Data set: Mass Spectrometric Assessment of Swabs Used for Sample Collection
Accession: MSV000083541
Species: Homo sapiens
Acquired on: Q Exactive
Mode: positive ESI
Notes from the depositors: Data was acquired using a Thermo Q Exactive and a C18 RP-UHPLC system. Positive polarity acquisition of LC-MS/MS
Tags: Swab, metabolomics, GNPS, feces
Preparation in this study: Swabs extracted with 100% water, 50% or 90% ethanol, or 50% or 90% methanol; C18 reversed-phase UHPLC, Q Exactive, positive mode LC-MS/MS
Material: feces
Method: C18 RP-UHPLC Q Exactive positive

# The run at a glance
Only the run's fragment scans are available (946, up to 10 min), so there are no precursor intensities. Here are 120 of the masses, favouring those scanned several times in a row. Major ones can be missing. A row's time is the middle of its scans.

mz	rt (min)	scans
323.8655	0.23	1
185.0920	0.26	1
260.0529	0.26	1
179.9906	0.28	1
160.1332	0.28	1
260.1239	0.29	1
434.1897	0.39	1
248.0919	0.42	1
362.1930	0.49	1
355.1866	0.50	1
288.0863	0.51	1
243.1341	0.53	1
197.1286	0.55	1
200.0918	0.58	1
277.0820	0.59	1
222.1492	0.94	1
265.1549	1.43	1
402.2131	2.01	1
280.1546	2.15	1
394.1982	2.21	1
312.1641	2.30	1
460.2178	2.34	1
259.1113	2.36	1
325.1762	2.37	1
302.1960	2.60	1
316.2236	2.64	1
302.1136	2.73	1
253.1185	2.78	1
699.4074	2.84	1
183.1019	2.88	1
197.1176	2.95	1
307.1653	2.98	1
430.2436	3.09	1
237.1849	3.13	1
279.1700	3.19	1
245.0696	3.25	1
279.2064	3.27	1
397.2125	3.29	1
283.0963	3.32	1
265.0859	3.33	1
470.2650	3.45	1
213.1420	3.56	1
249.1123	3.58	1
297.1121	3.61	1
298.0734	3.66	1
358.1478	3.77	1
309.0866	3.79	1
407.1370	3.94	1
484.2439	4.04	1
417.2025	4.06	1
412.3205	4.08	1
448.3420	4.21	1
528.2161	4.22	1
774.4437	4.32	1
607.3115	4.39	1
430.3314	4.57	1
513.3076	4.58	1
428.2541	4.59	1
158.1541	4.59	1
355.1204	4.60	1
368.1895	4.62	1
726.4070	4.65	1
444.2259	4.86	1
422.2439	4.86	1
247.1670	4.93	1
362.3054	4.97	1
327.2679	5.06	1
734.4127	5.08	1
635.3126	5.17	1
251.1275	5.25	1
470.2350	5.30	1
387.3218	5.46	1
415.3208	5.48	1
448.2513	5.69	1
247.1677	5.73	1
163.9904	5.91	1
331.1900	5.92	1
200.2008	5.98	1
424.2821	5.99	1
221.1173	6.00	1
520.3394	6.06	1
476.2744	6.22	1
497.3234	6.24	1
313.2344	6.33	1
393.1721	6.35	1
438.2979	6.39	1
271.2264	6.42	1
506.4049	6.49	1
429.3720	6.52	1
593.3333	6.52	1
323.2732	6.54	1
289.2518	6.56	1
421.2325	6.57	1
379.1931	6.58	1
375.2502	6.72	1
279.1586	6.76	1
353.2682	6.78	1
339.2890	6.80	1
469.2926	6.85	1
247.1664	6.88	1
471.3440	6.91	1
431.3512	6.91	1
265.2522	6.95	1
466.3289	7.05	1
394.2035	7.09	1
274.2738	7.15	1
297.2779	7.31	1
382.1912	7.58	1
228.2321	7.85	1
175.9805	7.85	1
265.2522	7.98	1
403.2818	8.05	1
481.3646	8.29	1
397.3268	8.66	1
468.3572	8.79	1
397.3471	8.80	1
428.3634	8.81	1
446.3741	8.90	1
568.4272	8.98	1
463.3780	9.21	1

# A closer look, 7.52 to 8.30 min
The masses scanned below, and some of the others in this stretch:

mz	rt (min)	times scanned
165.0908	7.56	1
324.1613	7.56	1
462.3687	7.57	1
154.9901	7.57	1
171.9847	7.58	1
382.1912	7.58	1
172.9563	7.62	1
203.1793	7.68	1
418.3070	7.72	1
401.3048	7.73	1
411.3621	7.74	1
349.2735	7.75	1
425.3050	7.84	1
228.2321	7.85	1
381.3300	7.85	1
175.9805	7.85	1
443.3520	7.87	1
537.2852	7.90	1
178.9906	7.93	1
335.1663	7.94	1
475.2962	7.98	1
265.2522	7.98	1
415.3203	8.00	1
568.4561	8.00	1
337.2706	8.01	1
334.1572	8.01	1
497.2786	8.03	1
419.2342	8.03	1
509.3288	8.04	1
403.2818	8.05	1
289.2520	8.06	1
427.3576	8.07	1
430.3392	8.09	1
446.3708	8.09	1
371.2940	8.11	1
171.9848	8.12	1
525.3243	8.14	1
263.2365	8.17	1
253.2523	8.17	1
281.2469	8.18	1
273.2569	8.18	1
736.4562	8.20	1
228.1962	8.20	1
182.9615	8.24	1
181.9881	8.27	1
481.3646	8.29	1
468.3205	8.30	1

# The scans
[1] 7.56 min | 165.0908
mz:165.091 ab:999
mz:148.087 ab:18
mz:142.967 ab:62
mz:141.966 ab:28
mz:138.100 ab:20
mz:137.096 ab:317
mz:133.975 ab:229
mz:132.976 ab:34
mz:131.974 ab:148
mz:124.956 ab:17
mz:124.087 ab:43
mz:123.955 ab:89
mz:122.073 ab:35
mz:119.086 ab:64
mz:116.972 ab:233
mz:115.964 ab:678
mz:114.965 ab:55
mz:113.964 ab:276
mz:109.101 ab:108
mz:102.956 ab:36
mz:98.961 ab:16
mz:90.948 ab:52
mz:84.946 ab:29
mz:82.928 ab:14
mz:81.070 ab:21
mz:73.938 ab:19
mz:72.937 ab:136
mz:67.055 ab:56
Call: Ion formula probably C10H13O2+. Much of the strong signal is not assigned to this ion.

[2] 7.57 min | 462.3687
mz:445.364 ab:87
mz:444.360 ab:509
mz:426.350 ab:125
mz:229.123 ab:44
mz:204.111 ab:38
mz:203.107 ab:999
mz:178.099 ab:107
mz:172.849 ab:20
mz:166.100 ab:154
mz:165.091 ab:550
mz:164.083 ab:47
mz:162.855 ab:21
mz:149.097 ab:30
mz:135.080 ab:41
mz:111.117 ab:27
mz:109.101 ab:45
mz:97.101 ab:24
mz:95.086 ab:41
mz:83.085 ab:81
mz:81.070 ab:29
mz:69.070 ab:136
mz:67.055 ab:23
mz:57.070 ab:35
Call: Losses from the precursor: H2O to 444.360, 2 H2O to 426.350. Formula candidates: C27H48N3O3+, score 0.86; C25H53NO4P+, score 0.13. If right, neutral C27H47N3O3, [M+H]+. Under C27H48N3O3+: peaks explained: 444.360 C27H46N3O2+, 426.350 C27H44N3O+, 229.123 C15H17O2+, 203.107 C13H15O2+, 165.091 C10H13O2+, 135.080 C9H11O+, 109.101 C8H13+, 95.086 C7H11+, 83.085 C6H11+, 69.070 C5H9+.

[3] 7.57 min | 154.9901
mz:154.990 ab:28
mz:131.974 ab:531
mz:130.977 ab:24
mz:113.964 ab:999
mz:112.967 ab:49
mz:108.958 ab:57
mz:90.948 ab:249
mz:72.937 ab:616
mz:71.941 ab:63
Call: Reads as inorganic or metal-containing ion. Confidence 0.80.

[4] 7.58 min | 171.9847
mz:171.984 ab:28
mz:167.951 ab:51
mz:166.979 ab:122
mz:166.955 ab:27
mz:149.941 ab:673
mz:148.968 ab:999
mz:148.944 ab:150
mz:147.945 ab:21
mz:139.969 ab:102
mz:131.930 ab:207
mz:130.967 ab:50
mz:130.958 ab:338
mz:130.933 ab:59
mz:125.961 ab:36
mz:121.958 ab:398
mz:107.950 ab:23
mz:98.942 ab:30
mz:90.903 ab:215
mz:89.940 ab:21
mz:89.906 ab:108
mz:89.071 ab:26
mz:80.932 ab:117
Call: Reads as inorganic or metal-containing ion. Confidence 0.80.

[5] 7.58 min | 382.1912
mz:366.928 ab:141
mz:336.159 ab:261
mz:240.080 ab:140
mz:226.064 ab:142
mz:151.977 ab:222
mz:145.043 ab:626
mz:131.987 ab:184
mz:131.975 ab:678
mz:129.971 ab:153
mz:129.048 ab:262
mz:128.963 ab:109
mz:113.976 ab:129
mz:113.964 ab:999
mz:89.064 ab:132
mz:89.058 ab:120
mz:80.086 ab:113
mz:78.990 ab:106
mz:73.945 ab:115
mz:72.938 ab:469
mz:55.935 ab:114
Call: Reads as iron adduct ion (FeC18H34N2O3+). This scan alone may not settle the call. Confidence 0.73.

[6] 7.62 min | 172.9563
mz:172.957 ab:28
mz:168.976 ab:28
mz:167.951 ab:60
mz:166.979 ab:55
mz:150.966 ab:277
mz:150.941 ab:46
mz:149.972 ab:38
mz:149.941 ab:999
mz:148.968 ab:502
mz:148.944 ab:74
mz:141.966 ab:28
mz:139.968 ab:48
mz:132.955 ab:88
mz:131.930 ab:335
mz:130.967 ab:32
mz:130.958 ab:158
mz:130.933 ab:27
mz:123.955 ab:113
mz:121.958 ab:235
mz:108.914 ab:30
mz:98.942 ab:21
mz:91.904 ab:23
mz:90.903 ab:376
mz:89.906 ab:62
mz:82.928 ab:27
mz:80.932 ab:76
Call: Reads as inorganic or metal-containing ion. Confidence 0.80.

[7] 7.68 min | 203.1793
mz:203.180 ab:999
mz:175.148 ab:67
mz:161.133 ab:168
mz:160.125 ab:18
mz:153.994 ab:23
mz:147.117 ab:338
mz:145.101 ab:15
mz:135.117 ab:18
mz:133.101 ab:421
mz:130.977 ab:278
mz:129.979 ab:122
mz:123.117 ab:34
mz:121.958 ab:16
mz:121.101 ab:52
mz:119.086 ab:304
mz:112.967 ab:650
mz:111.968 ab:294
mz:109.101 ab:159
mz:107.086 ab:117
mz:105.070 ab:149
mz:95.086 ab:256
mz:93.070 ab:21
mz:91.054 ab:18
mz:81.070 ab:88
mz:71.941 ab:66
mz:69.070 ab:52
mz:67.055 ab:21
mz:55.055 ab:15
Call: Ion formula C15H23+; adduct and structure open. Confidence 1.00.
Assigned peaks: 69.070 = C5H9+; 81.070 = C6H9+; 95.086 = C7H11+; 105.070 = C8H9+ (C7H14 lost); 107.086 = C8H11+ (C7H12 lost); 109.101 = C8H13+ (C7H10 lost); 119.086 = C9H11+ (C6H12 lost); 121.101 = C9H13+ (C6H10 lost); 123.117 = C9H15+ (C6H8 lost); 133.101 = C10H13+ (C5H10 lost); 147.117 = C11H15+ (C4H8 lost); 161.133 = C12H17+ (C3H6 lost); 175.148 = C13H19+ (C2H4 lost); 203.180 = C15H23+ precursor

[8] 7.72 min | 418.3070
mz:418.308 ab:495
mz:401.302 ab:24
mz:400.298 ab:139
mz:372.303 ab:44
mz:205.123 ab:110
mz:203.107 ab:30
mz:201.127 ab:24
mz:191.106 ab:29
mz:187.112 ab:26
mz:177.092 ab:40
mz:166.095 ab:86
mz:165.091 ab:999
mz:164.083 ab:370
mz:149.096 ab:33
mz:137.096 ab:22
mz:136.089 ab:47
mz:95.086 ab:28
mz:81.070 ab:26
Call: Losses from the precursor: H2O to 400.298. Formula candidates: C24H40N3O3+, score 0.67; C22H45NO4P+, score 0.31. If right, neutral C24H39N3O3, [M+H]+. Under C24H40N3O3+: fragments: 400.298 C24H38N3O2+, 372.303 C23H38N3O+, 205.123 C13H17O2+, 177.092 C11H13O2+, 165.091 C10H13O2+.

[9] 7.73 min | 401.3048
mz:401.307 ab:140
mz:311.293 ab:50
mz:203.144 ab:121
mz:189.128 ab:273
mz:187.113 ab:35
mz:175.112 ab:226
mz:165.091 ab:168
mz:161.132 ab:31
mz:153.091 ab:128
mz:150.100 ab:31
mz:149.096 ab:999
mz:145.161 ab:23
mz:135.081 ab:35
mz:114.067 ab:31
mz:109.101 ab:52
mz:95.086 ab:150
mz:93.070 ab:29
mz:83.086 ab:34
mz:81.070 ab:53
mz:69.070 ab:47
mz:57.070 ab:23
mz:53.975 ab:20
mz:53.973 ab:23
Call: Ion C26H41O3+, likely [M+H]+ of C26H40O3; structure open. Confidence 0.72.
Assigned peaks: 69.070 = C5H9+; 81.070 = C6H9+; 95.086 = C7H11+; 109.101 = C8H13+; 149.096 = C10H13O+; 153.091 = C9H13O2+; 165.091 = C10H13O2+; 175.112 = C12H15O+; 189.128 = C13H17O+; 203.144 = C14H19O+; 401.307 = C26H41O3+ precursor

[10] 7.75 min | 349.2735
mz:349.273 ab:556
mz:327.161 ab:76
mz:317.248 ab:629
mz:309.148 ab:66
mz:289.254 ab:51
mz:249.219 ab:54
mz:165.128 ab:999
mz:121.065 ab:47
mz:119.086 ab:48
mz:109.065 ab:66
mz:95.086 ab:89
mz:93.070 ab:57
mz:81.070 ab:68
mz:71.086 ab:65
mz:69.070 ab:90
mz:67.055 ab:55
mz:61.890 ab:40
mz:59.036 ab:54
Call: Ion formula C22H37O3+; adduct and structure open. Confidence 0.99.
Assigned peaks: 67.055 = C5H7+; 69.070 = C5H9+; 71.086 = C5H11+; 81.070 = C6H9+; 93.070 = C7H9+; 95.086 = C7H11+; 109.065 = C7H9O+; 119.086 = C9H11+; 121.065 = C8H9O+; 165.128 = C11H17O+; 289.254 = C20H33O+ (C2H4O2 lost); 317.248 = C21H33O2+ (CH4O lost); 349.273 = C22H37O3+ precursor

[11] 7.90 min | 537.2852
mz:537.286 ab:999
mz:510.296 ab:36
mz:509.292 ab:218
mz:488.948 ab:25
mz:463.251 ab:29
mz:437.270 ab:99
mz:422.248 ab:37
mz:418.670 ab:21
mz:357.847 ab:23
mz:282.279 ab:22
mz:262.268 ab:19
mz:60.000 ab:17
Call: Ion formula probably C33H37N4O3+. Confidence 0.72. Likely class: Tetrapyrroles and derivatives.
Chance of each structure for C33H36N4O3 [M+H]+: C=Cc1c(C)c2[nH]c1=CC1=NC(=Cc3[nH]c4c(c3C)C(=O)OC(=O)C4C3N=C(C=2)C(C)C3CCC)C(CC)=C1C 13%; C=Cc1c(C)c2cc3nc(c(C)c4nc(cc5[nH]c(cc1[nH]2)c(C)c5CC)C(C)=C4)C(CCC(=O)OC=O)C3C 10%; C=Cc1c2[nH]c(c1C)C=C1NC(=C3CC(=O)OC(=O)c4c3[nH]c(c4C)C=c3[nH]c(c(C)c3CC)=C2)C(CC)C1C 4%; none of these 73%
Assigned peaks: 422.248 = C30H32NO+; 437.270 = C29H33N4+; 463.251 = C30H31N4O+ (C3H6O2 lost); 509.292 = C32H37N4O2+ (CO lost); 537.286 = C33H37N4O3+ precursor

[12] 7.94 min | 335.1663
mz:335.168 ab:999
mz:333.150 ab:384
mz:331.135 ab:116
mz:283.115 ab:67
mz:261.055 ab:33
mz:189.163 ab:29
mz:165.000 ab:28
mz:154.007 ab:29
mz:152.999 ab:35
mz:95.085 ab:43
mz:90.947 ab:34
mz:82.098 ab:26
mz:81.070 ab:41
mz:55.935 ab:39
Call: Low-mass fragments fit 95.085 C7H11+, 81.070 C6H9+.

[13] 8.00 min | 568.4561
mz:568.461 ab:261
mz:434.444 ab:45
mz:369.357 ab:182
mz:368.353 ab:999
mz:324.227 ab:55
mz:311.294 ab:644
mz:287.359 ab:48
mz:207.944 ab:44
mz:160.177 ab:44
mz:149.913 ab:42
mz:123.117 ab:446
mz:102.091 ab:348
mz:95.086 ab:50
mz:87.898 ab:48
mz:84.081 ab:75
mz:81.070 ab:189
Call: Ion C33H62NO6+, likely [M+H]+ of C33H61NO6; structure open. Confidence 0.96.
Chance of each structure for C33H61NO6 [M+H]+: CCCCCCCCCCCCCCCCCC(=O)OCCN1C(C)(C)CC(OC(=O)CCC(=O)O)CC1(C)C (in silico) 22%; none of these 78%
Assigned peaks: 81.070 = C6H9+; 84.081 = C5H10N+; 95.086 = C7H11+; 102.091 = C5H12NO+; 123.117 = C9H15+; 311.294 = C20H39O2+; 368.353 = C23H46NO2+; 568.461 = C33H62NO6+ precursor

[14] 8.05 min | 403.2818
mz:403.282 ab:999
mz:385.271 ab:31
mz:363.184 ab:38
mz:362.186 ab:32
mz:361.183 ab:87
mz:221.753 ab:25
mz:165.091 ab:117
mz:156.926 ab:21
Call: Ion formula C23H40NaO4+; adduct and structure open. This ion alone may not settle the call.

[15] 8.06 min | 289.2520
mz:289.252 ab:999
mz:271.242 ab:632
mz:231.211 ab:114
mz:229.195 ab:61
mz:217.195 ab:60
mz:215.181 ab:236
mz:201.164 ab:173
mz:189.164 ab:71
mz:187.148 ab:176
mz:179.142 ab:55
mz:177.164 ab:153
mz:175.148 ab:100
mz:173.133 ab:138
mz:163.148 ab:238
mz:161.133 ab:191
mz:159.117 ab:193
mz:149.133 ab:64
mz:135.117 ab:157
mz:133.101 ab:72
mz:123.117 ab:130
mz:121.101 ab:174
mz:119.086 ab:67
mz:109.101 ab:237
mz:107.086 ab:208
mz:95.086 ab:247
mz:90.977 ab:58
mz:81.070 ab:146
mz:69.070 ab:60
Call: Ion formula C20H33O+; adduct and structure open. Confidence 1.00.
Assigned peaks: 69.070 = C5H9+; 81.070 = C6H9+; 95.086 = C7H11+; 107.086 = C8H11+; 109.101 = C8H13+; 119.086 = C9H11+; 121.101 = C9H13+; 123.117 = C9H15+; 133.101 = C10H13+; 135.117 = C10H15+; 149.133 = C11H17+; 159.117 = C12H15+; 161.133 = C12H17+; 163.148 = C12H19+; 173.133 = C13H17+; 175.148 = C13H19+; 177.164 = C13H21+; 179.142 = C12H19O+; 187.148 = C14H19+; 189.164 = C14H21+; 201.164 = C15H21+ (C5H12O lost); 215.181 = C16H23+ (C4H10O lost); 217.195 = C16H25+ (C4H8O lost); 229.195 = C17H25+ (C3H8O lost); 231.211 = C17H27+ (C3H6O lost); 271.242 = C20H31+ (H2O lost); 289.252 = C20H33O+ precursor

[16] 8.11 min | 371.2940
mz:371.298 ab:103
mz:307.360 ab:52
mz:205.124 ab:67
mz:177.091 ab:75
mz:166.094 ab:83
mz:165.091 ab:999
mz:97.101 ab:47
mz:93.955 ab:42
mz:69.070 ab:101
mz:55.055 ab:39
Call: Ion formula probably C25H39O2+. Confidence 0.71.
Assigned peaks: 69.070 = C5H9+; 97.101 = C7H13+; 165.091 = C10H13O2+; 177.091 = C11H13O2+; 371.298 = C25H39O2+ precursor

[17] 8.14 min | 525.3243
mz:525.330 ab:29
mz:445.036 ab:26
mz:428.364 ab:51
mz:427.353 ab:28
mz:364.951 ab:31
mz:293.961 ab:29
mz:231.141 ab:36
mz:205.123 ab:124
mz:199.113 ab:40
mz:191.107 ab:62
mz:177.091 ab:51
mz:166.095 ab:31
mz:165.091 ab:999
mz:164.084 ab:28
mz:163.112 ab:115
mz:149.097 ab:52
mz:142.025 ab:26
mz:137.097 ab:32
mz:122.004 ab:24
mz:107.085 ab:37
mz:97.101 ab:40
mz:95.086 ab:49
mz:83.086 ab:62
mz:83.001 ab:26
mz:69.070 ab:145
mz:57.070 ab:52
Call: Formula candidates: C29H49O6S+, score 0.61. Under C29H49O6S+: peaks explained: 205.123 C13H17O2+, 199.113 C14H15O+, 191.107 C12H15O2+, 177.091 C11H13O2+, 165.091 C10H13O2+, 163.112 C11H15O+, 149.097 C10H13O+, 95.086 C7H11+, 83.086 C6H11+, 69.070 C5H9+, 57.070 C4H9+.

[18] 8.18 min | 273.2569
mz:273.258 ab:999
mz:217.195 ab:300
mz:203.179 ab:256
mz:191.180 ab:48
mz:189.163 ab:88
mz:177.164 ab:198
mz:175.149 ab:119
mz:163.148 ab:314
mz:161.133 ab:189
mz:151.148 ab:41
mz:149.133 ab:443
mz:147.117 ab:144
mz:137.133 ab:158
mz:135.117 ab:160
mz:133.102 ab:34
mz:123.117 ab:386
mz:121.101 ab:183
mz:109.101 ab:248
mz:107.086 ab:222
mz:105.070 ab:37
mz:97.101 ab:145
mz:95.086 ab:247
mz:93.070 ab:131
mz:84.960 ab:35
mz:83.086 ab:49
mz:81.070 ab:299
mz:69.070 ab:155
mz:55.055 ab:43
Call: Ion formula C20H33+; adduct and structure open. Confidence 1.00.
Assigned peaks: 55.055 = C4H7+; 69.070 = C5H9+; 81.070 = C6H9+; 83.086 = C6H11+; 93.070 = C7H9+; 95.086 = C7H11+; 97.101 = C7H13+; 105.070 = C8H9+; 107.086 = C8H11+; 109.101 = C8H13+; 121.101 = C9H13+; 123.117 = C9H15+; 133.102 = C10H13+; 135.117 = C10H15+; 137.133 = C10H17+; 147.117 = C11H15+; 149.133 = C11H17+; 151.148 = C11H19+; 161.133 = C12H17+; 163.148 = C12H19+; 175.149 = C13H19+ (C7H14 lost); 177.164 = C13H21+ (C7H12 lost); 189.163 = C14H21+ (C6H12 lost); 191.180 = C14H23+ (C6H10 lost); 203.179 = C15H23+ (C5H10 lost); 217.195 = C16H25+ (C4H8 lost); 273.258 = C20H33+ precursor

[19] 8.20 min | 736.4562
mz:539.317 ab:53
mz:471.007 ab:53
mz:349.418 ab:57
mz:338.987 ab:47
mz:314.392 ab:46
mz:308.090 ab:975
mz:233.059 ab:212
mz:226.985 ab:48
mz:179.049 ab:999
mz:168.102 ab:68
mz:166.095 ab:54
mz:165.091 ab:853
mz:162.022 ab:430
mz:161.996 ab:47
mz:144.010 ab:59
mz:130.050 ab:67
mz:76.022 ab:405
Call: Ion C39H66N3O8S+, likely [M+H]+ of C39H65N3O8S; structure open. Confidence 0.95.
Assigned peaks: 76.022 = C2H6NS+; 130.050 = C5H8NO3+; 161.996 = C3H4N3O3S+; 162.022 = C5H8NO3S+; 165.091 = C10H13O2+; 168.102 = C9H14NO2+; 539.317 = C28H47N2O6S+

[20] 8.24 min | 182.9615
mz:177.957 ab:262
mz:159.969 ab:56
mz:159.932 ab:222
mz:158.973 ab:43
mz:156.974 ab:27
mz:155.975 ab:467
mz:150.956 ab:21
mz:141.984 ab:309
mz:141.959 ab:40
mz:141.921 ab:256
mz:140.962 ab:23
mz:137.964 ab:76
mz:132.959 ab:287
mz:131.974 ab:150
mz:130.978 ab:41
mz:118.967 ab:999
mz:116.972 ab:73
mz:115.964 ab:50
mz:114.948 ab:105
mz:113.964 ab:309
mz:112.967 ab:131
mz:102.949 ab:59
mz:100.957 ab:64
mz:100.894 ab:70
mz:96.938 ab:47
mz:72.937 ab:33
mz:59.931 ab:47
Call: Reads as inorganic or metal-containing ion. Confidence 0.80.

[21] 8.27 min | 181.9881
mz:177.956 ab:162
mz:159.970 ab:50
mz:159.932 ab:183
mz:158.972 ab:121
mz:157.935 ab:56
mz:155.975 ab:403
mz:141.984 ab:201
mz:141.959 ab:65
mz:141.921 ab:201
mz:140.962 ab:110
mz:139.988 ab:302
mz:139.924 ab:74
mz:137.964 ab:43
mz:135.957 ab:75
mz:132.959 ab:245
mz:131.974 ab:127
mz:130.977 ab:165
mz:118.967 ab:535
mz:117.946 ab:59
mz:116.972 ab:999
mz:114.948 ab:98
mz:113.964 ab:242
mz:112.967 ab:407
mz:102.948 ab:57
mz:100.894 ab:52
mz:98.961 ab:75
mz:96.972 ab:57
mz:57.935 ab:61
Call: Reads as inorganic or metal-containing ion. Confidence 0.80.

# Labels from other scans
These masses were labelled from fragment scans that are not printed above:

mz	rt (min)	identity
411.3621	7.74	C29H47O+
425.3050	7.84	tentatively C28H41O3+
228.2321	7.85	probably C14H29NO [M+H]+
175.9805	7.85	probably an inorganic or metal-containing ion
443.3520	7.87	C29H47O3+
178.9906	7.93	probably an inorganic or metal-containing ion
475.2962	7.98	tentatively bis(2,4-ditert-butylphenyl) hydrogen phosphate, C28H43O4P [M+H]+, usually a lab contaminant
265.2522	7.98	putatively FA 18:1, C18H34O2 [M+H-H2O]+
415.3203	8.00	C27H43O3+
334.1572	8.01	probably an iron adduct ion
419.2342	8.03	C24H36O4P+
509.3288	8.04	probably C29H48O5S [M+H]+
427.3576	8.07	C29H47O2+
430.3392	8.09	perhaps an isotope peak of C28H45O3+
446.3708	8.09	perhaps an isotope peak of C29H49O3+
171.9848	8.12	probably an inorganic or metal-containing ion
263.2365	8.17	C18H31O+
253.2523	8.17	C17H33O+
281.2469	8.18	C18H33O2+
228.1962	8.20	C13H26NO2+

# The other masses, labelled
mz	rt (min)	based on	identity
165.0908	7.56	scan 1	tentatively C10H13O2+ (the spectrum may be mixed)
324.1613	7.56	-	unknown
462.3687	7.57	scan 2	unknown
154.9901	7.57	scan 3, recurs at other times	probably an inorganic or metal-containing ion (perhaps background, or a peak's tail)
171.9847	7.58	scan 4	probably an inorganic or metal-containing ion
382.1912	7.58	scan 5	probably an iron adduct ion
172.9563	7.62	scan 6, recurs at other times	probably an inorganic or metal-containing ion (perhaps background, or a peak's tail)
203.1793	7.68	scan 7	C15H23+
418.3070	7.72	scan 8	unknown
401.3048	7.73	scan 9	probably C26H40O3 [M+H]+
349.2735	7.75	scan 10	C22H37O3+
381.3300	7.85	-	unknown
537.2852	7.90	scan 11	tentatively C33H37N4O3+
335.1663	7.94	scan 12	unknown
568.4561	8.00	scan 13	probably C33H61NO6 [M+H]+
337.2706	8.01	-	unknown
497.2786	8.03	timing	probably [M+Na]+ of the molecule that gives 475.2962 (C28H43O4P), usually a lab contaminant
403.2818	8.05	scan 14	probably C23H40NaO4+
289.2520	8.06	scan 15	C20H33O+
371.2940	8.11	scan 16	tentatively C25H39O2+
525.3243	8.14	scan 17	unknown
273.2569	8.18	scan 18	C20H33+
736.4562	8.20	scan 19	probably C39H65N3O8S [M+H]+
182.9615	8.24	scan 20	probably an inorganic or metal-containing ion
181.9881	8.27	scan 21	probably an inorganic or metal-containing ion
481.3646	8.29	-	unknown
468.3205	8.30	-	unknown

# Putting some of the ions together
- At 7.98 min, 2 masses probably come from one molecule, tentatively bis(2,4-ditert-butylphenyl) hydrogen phosphate (C28H43O4P), usually a lab contaminant: 475.2962 [M+H]+ and 497.2786 [M+Na]+.